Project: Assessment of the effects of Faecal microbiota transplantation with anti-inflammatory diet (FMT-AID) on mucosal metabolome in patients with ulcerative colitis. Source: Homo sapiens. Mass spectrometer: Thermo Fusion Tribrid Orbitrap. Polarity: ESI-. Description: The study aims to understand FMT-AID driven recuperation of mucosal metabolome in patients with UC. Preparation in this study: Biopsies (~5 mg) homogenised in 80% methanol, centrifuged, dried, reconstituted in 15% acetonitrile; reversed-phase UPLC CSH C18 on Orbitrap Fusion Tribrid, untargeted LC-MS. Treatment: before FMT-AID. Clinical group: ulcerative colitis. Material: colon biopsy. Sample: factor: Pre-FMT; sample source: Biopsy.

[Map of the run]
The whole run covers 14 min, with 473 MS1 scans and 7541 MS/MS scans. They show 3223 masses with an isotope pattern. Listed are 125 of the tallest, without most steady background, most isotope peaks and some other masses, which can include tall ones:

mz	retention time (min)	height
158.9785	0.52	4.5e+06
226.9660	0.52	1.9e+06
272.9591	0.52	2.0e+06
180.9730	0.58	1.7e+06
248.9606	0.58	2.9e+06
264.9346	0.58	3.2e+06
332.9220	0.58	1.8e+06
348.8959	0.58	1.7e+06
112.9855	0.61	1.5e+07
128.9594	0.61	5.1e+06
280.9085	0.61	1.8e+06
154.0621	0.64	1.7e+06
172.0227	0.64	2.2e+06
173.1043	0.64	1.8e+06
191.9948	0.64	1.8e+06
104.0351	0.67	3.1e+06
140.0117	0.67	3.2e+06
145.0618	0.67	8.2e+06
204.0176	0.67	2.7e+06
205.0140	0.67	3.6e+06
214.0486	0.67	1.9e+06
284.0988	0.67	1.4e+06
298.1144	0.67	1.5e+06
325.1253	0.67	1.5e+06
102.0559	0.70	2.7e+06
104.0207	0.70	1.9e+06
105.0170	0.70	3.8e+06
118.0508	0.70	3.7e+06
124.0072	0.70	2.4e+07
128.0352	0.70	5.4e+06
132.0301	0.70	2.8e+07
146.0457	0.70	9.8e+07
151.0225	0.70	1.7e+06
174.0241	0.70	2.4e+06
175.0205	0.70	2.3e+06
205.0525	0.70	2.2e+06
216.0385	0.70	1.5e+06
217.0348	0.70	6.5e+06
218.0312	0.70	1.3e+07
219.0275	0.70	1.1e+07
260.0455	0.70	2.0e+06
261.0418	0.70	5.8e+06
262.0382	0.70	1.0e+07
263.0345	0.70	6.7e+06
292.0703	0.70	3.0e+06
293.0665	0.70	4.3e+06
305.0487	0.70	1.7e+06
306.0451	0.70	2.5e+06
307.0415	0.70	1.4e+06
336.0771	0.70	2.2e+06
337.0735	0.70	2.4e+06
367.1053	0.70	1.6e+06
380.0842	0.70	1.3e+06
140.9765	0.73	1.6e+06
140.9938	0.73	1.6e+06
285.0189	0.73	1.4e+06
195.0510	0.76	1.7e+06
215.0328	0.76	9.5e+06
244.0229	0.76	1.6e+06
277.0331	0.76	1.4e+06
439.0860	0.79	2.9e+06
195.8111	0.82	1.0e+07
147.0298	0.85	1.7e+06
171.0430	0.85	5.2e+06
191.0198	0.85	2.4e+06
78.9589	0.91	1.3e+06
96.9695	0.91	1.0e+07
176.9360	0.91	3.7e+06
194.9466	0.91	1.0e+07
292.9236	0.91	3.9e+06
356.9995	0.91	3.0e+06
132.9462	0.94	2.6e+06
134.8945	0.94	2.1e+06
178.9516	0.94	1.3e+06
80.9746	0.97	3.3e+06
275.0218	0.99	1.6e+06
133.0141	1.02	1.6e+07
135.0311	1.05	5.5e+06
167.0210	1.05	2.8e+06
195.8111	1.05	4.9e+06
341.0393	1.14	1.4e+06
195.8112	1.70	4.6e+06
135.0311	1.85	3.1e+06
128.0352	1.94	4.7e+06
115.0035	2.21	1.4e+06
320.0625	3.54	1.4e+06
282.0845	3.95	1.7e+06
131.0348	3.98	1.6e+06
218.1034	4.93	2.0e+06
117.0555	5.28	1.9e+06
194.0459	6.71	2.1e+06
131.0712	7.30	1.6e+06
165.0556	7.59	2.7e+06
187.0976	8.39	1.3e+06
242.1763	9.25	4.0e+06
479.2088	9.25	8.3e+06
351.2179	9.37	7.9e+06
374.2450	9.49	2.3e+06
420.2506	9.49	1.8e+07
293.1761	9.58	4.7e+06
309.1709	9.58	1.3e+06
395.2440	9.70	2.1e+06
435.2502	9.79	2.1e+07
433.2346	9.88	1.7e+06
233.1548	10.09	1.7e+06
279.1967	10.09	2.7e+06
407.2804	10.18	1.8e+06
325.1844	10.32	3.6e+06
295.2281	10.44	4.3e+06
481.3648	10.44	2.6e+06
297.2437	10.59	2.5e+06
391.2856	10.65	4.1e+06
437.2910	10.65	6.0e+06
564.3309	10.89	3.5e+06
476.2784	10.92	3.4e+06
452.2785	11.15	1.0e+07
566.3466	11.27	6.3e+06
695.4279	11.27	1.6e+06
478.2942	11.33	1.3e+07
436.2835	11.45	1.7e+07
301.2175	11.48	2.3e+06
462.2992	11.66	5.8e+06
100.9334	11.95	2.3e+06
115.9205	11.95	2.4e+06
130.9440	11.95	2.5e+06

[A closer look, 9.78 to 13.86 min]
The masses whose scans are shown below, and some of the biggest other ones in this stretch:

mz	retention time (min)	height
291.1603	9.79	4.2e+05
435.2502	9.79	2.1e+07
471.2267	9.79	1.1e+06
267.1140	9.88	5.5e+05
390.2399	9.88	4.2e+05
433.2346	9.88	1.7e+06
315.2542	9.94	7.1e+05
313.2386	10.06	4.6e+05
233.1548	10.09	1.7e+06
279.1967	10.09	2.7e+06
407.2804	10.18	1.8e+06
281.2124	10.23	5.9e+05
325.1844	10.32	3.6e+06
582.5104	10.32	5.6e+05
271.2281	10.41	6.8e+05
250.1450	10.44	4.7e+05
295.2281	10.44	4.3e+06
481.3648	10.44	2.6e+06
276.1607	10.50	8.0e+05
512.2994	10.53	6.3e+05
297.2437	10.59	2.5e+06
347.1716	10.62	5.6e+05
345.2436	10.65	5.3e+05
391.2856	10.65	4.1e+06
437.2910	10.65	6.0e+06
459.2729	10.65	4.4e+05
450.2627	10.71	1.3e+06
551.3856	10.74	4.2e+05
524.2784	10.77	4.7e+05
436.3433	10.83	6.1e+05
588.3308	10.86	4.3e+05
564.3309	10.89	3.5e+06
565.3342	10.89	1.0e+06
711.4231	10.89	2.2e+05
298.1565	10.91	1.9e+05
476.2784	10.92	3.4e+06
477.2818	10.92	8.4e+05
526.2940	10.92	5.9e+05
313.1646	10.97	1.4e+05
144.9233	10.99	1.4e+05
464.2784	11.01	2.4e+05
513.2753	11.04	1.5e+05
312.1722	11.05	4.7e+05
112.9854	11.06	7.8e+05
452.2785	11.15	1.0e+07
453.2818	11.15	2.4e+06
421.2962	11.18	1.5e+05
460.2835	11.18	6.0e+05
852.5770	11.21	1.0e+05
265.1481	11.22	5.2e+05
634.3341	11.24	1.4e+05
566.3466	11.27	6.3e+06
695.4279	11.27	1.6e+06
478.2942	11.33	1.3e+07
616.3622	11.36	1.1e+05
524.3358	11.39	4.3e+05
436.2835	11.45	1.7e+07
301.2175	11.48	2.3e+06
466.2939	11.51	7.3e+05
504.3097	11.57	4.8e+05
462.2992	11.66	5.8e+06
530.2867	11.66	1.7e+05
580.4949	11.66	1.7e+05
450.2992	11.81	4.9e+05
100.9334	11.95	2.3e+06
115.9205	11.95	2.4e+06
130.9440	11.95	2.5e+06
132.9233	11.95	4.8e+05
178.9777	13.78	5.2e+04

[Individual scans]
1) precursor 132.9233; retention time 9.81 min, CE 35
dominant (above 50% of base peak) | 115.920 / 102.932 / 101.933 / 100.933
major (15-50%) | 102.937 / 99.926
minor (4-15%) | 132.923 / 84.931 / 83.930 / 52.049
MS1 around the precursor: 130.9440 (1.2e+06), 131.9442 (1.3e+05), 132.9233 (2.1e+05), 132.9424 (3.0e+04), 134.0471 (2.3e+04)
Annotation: Reads as inorganic or metal-containing ion.

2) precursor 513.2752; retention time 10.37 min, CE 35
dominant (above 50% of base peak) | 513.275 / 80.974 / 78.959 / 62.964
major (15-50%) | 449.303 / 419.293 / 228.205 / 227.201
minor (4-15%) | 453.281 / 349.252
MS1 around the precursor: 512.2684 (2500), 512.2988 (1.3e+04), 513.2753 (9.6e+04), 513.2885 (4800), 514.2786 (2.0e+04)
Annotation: The ion is best explained as C23H47O8P2-.
Fragment ions: m/z 78.959 O3P-; m/z 80.974 H2O3P-; m/z 227.201 C14H27O2-; m/z 419.293 C22H44O5P- (loss of CH3O3P); m/z 513.275 C23H47O8P2- precursor

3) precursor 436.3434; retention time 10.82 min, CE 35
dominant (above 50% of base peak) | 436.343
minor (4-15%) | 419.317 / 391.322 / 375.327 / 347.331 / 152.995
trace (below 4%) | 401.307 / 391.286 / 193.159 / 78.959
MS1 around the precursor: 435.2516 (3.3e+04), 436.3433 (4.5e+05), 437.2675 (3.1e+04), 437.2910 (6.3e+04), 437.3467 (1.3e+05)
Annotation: The ion is C26H46NO4-.
Fragment ions: m/z 193.159 C13H21O-; m/z 347.331 C24H43O- (loss of C2H3NO3); m/z 375.327 C25H43O2- (loss of CH3NO2); m/z 391.322 C25H43O3- (loss of CH3NO); m/z 419.317 C26H43O4- (loss of NH3); m/z 436.343 C26H46NO4- precursor

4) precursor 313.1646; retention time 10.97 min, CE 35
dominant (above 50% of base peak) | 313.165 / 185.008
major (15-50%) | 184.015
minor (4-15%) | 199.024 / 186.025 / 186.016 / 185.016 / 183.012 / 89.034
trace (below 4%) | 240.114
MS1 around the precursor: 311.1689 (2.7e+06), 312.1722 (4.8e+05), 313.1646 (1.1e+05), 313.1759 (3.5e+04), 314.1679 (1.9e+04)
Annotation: Ion formula probably C17H27O3S-. The selected precursor is its M+2 isotope peak.

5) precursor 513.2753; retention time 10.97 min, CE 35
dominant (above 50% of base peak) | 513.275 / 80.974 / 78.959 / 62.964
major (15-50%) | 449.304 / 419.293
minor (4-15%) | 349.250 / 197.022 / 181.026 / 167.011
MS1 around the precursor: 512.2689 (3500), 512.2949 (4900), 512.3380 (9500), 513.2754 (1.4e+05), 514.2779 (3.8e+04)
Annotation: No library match. Tentative formulas, best first: C23H47O8P2-, score 0.86. Assuming C23H47O8P2-: fragments: 419.293 C22H44O5P-, 349.250 C18H38O4P-, 181.026 C5H10O5P-, 167.011 C4H8O5P-, 80.974 H2O3P-, 78.959 O3P-.

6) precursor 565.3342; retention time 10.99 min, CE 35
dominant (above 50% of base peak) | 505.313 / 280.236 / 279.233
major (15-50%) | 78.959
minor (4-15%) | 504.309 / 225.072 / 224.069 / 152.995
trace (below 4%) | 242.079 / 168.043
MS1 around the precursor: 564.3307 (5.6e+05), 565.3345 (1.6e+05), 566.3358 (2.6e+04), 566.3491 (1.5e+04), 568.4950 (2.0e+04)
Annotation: The ion is C27H51NO9P-. The selected precursor is its M+1 isotope peak.

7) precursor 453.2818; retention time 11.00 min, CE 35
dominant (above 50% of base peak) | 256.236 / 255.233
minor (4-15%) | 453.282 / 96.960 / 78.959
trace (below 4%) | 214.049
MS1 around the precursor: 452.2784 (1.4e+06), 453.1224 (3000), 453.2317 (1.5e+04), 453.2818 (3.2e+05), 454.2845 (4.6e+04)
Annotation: The ion is C21H43NO7P-. The selected precursor is its M+1 isotope peak.

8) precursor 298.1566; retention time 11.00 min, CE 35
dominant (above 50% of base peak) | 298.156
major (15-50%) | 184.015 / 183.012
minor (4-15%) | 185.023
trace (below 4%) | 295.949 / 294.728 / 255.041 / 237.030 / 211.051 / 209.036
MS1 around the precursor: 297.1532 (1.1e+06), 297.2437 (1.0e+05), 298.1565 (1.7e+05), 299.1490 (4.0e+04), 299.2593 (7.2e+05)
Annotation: C16H25O3S-; most likely C16H26O3S as [M-H]-. No structure assigned. Class: Benzene and substituted derivatives. The selected precursor is its M+1 isotope peak.

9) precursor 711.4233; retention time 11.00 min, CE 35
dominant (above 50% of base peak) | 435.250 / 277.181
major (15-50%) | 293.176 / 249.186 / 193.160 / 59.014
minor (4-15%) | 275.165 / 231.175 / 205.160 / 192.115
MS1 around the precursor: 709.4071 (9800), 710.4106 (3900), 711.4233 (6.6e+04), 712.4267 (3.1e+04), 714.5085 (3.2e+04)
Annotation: C40H59N2O9-; most likely C40H60N2O9 as [M-H]-. No structure assigned. Class: Carboxylic acids and derivatives. This scan alone may not settle the call.
Chance of each structure for C40H60N2O9 [M-H]-: CC(C)(C)c1cc(CCC(=O)OCCNC(=O)C(=O)NCCOC(=O)CCc2cc(C(C)(C)C)c(O)c(C(C)(C)C)c2O)cc(C(C)(C)C)c1O (in silico) 0.10; CC(C)(C)c1cc(CCC(=O)OCCNC(=O)C(=O)NCCOC(=O)CCc2cc(C(C)(C)C)c(O)c(C(C)(C)CO)c2)cc(C(C)(C)C)c1O (in silico) 0.06; not listed 0.84
Fragment ions: m/z 59.014 C2H3O2-; m/z 192.115 C12H16O2-•; m/z 193.160 C13H21O-; m/z 205.160 C14H21O-; m/z 231.175 C16H23O-; m/z 249.186 C16H25O2-; m/z 275.165 C17H23O3-; m/z 277.181 C17H25O3-; m/z 435.250 C23H35N2O6-

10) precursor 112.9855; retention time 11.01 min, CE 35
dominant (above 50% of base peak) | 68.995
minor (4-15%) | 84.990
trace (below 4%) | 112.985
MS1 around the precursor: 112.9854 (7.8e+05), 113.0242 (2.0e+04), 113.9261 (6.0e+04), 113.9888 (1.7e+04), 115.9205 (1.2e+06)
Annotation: [M-H]- of C2HF3O2, probably Trifluoroacetic acid, O=C(O)C(F)(F)F.
Chance of each structure for C2HF3O2 [M-H]-: Trifluoroacetic acid, O=C(O)C(F)(F)F 0.72; not listed 0.28
Fragment ions: m/z 68.995 CF3- (loss of CO2); m/z 84.990 CF3O- (loss of CO); m/z 112.985 C2F3O2- precursor

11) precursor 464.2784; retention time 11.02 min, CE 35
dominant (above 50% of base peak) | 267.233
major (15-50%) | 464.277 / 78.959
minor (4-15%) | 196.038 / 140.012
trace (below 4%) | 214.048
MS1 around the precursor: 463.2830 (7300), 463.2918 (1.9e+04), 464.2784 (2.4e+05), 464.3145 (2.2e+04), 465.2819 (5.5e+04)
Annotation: Lipid: LPE 17:1 (C22H44NO7P, [M-H]-).
Fragment ions: m/z 78.959 O3P-; m/z 140.012 C2H7NO4P-; m/z 196.038 C5H11NO5P-; m/z 267.233 C17H31O2- (loss of C5H12NO5P); m/z 464.277 C22H43NO7P- precursor

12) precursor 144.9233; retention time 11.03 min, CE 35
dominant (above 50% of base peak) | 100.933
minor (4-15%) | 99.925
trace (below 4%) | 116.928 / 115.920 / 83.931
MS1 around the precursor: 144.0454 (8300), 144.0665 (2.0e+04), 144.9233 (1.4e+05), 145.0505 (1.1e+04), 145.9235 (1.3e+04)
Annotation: Reads as inorganic or metal-containing ion.

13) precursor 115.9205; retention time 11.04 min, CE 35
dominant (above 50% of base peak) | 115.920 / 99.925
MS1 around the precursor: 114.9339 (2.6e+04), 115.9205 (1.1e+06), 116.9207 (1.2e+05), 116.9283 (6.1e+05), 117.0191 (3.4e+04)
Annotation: Reads as inorganic or metal-containing ion.

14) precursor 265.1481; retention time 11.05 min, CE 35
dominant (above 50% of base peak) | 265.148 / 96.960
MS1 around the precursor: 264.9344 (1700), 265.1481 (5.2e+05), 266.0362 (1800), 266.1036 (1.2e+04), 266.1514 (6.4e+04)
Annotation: [M-H]- of C12H26O4S; probably Dodecyl sulfate, CCCCCCCCCCCCOS(=O)(=O)O or a near isomer. Class: Organic sulfuric acids and derivatives.
Fragment ions: m/z 96.960 HO4S- (loss of C12H24); m/z 265.148 C12H25O4S- precursor

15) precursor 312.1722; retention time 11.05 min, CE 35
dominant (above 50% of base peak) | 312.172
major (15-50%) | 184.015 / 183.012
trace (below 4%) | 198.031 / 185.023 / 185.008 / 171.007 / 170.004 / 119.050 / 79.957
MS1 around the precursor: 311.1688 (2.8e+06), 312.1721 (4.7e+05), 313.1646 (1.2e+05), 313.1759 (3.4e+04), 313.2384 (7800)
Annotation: C17H27O3S-; most likely C17H28O3S as [M-H]-. No structure assigned. Class: Benzene and substituted derivatives. The selected precursor is its M+1 isotope peak.

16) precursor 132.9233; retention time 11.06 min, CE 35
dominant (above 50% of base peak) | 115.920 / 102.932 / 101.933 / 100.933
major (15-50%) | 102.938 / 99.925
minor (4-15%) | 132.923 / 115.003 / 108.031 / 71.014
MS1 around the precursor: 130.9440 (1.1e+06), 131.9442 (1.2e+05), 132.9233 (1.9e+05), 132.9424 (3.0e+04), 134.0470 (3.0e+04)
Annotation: Reads as inorganic or metal-containing ion.

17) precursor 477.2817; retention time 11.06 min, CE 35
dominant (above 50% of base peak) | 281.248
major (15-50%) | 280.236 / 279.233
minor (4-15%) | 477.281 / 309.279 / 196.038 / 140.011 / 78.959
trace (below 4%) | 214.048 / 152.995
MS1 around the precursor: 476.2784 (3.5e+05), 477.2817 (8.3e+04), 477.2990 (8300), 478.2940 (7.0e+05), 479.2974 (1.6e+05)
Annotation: Likely the lipid LPE 18:2 (C23H44NO7P, [M-H]-). The selected precursor is its M+1 isotope peak.

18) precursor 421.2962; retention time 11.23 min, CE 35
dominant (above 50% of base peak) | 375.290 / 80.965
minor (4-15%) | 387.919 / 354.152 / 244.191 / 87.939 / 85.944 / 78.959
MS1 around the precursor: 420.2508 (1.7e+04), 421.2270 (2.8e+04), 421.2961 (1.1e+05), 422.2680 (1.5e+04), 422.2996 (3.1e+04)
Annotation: The ion is C25H41O5-.
Fragment ions: m/z 375.290 C24H39O3- (loss of CH2O2)

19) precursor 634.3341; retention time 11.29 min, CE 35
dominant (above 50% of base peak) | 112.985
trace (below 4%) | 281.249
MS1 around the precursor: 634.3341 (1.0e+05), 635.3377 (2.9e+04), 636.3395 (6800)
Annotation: The ion is C28H54NNaO11P-. Another ion of the same compound would help confirm this.
Fragment ions: m/z 112.985 C2H2NaO4-

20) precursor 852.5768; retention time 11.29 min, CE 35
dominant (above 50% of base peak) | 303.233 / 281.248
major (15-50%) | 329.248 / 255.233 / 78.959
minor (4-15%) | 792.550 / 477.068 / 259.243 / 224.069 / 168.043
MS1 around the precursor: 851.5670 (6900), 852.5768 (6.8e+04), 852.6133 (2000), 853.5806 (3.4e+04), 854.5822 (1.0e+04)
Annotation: Lipid: PC 18:1_20:4 (C46H82NO8P, [M+HCOO]-).
Fragment ions: m/z 78.959 O3P-; m/z 168.043 C4H11NO4P-; m/z 224.069 C7H15NO5P-; m/z 255.233 C16H31O2-; m/z 259.243 C19H31-; m/z 281.248 C18H33O2-; m/z 303.233 C20H31O2-; m/z 329.248 C22H33O2-

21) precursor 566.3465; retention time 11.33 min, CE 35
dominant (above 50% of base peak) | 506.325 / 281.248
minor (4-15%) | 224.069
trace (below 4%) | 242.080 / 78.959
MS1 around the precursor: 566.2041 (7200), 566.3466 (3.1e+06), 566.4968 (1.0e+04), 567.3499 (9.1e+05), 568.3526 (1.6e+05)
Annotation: Lipid: LPC 18:1 (C26H52NO7P, [M+HCOO]-).
Fragment ions: m/z 224.069 C7H15NO5P-; m/z 281.248 C18H33O2-; m/z 506.325 C25H49NO7P- (loss of C2H4O2)

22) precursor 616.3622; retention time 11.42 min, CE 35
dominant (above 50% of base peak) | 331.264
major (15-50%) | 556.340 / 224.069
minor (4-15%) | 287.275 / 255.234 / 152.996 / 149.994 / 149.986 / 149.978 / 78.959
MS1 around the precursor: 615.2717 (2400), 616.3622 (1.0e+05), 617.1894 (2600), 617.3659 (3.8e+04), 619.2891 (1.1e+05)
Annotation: lysophosphatidylcholine; LPC 22:4; C30H54NO7P; [M+HCOO]-. The chain is known only by its carbons and double bonds.
Fragment ions: m/z 78.959 O3P-; m/z 152.996 C3H6O5P-; m/z 224.069 C7H15NO5P-; m/z 331.264 C22H35O2-; m/z 556.340 C29H51NO7P- (loss of C2H4O2)

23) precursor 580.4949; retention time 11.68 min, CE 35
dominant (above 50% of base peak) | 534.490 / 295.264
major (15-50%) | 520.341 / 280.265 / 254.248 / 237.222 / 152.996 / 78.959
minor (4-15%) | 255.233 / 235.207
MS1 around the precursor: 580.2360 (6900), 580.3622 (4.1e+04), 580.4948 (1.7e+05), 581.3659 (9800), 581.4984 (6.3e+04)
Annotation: The ion is C35H66NO5-.
Fragment ions: m/z 235.207 C16H27O-; m/z 237.222 C16H29O-; m/z 254.248 C16H32NO-; m/z 255.233 C16H31O2-; m/z 280.265 C18H34NO-; m/z 295.264 C19H35O2-

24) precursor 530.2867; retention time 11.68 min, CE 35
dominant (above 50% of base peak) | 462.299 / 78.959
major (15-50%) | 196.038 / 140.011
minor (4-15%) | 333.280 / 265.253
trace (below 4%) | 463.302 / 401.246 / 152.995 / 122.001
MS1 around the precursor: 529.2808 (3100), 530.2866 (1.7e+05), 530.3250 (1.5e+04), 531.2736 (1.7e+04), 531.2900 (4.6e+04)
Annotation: The ion is C24H46NNaO8P-. Class: Glycerophospholipids. Another ion of the same compound would help confirm this.
Fragment ions: m/z 78.959 O3P-; m/z 265.253 C18H33O-; m/z 333.280 C22H37O2-; m/z 462.299 C23H45NO6P- (loss of CHNaO2)

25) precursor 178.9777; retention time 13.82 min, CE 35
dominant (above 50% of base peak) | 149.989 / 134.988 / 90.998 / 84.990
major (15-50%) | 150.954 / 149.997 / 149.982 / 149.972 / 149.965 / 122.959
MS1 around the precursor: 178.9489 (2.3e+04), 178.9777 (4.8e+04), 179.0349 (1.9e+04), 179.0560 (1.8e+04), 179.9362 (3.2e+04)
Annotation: Reads as inorganic or metal-containing ion. This scan alone may not settle the call. The spectrum may be mixed.

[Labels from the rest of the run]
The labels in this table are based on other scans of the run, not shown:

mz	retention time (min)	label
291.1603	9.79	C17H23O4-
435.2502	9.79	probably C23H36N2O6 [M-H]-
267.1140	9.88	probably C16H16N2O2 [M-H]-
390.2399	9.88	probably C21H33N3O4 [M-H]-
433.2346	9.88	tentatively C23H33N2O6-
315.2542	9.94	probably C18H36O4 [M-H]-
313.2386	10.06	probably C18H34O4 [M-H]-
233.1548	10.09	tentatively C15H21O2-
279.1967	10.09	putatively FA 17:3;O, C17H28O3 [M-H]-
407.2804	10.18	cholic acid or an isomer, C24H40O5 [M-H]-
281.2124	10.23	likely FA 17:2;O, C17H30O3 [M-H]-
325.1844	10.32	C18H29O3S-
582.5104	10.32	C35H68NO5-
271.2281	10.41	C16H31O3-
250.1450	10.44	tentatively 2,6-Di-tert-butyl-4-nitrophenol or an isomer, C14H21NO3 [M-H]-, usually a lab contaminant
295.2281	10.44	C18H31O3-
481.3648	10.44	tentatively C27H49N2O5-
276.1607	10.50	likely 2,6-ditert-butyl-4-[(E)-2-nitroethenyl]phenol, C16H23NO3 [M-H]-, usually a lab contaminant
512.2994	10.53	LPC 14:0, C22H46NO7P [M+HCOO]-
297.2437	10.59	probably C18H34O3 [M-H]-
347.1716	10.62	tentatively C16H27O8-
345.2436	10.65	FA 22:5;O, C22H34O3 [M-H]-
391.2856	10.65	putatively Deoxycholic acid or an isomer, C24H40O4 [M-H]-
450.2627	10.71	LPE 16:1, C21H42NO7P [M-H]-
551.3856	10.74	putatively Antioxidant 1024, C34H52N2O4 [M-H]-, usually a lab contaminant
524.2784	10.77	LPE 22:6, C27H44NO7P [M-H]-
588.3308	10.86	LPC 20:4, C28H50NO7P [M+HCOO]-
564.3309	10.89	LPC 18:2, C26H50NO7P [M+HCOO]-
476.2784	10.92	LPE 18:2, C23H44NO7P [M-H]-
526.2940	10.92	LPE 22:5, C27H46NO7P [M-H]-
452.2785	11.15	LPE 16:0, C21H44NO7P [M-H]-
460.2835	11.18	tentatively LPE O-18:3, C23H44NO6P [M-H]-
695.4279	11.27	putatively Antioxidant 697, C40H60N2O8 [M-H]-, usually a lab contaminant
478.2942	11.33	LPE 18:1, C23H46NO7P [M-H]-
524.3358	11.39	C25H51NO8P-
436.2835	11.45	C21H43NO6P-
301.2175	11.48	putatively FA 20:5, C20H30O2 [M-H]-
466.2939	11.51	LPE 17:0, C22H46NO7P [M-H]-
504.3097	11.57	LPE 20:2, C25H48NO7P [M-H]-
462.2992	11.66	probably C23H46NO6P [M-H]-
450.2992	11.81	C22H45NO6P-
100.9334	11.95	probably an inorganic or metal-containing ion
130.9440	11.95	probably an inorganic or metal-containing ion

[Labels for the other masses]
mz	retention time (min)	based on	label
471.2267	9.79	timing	probably [M+Cl]- of the molecule that gives 435.2502 (C23H36N2O6)
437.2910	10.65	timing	probably [M+HCOO]- of the molecule that gives 391.2856 (putatively Deoxycholic acid or an isomer)
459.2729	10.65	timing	probably [M-H+HCOONa]- of the molecule that gives 391.2856 (putatively Deoxycholic acid or an isomer)
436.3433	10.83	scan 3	C26H46NO4-
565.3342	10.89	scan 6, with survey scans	probably an isotope peak of 564.3309
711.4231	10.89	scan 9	probably C40H60N2O9 [M-H]-
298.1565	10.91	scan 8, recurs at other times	perhaps an isotope peak of C16H25O3S- (perhaps background, or a peak's tail)
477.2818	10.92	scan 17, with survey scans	probably an isotope peak of 476.2784
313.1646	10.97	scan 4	perhaps an isotope peak of C17H27O3S-
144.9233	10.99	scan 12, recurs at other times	probably an inorganic or metal-containing ion (perhaps background, or a peak's tail)
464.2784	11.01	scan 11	LPE 17:1, C22H44NO7P [M-H]-
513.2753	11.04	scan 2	C23H47O8P2-
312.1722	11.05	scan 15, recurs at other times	perhaps an isotope peak of C17H27O3S- (perhaps background, or a peak's tail)
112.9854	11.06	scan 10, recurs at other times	likely Trifluoroacetic acid, C2HF3O2 [M-H]-, usually a lab contaminant (perhaps background, or a peak's tail)
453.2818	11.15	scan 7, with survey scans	probably an isotope peak of 452.2785
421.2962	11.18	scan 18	C25H41O5-
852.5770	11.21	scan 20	PC 18:1_20:4, C46H82NO8P [M+HCOO]-
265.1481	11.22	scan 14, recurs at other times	likely Dodecyl sulfate or an isomer, C12H26O4S [M-H]-, usually a lab contaminant (perhaps background, or a peak's tail)
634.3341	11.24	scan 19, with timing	probably [M+HCOO+HCOONa]- of the molecule that gives 566.3466 (LPC 18:1)
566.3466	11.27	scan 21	LPC 18:1, C26H52NO7P [M+HCOO]-
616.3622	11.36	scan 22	LPC 22:4, C30H54NO7P [M+HCOO]-
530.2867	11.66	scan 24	probably C24H46NNaO8P-
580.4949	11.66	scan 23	C35H66NO5-
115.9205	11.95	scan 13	probably an inorganic or metal-containing ion
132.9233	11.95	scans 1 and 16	probably an inorganic or metal-containing ion
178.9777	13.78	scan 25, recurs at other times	probably an inorganic or metal-containing ion (perhaps background, or a peak's tail)

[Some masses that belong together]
- At 9.79 min, 2 masses probably come from one molecule, C23H36N2O6: 435.2502 [M-H]- and 471.2267 [M+Cl]-.
- At 10.65 min, 3 masses probably come from one molecule, putatively Deoxycholic acid or an isomer (C24H40O4): 391.2856 [M-H]-, 437.2910 [M+HCOO]- and 459.2729 [M-H+HCOONa]-.
- At 11.27 min, 2 masses probably come from one molecule, LPC 18:1 (C26H52NO7P): 566.3466 [M+HCOO]- and 634.3341 [M+HCOO+HCOONa]-.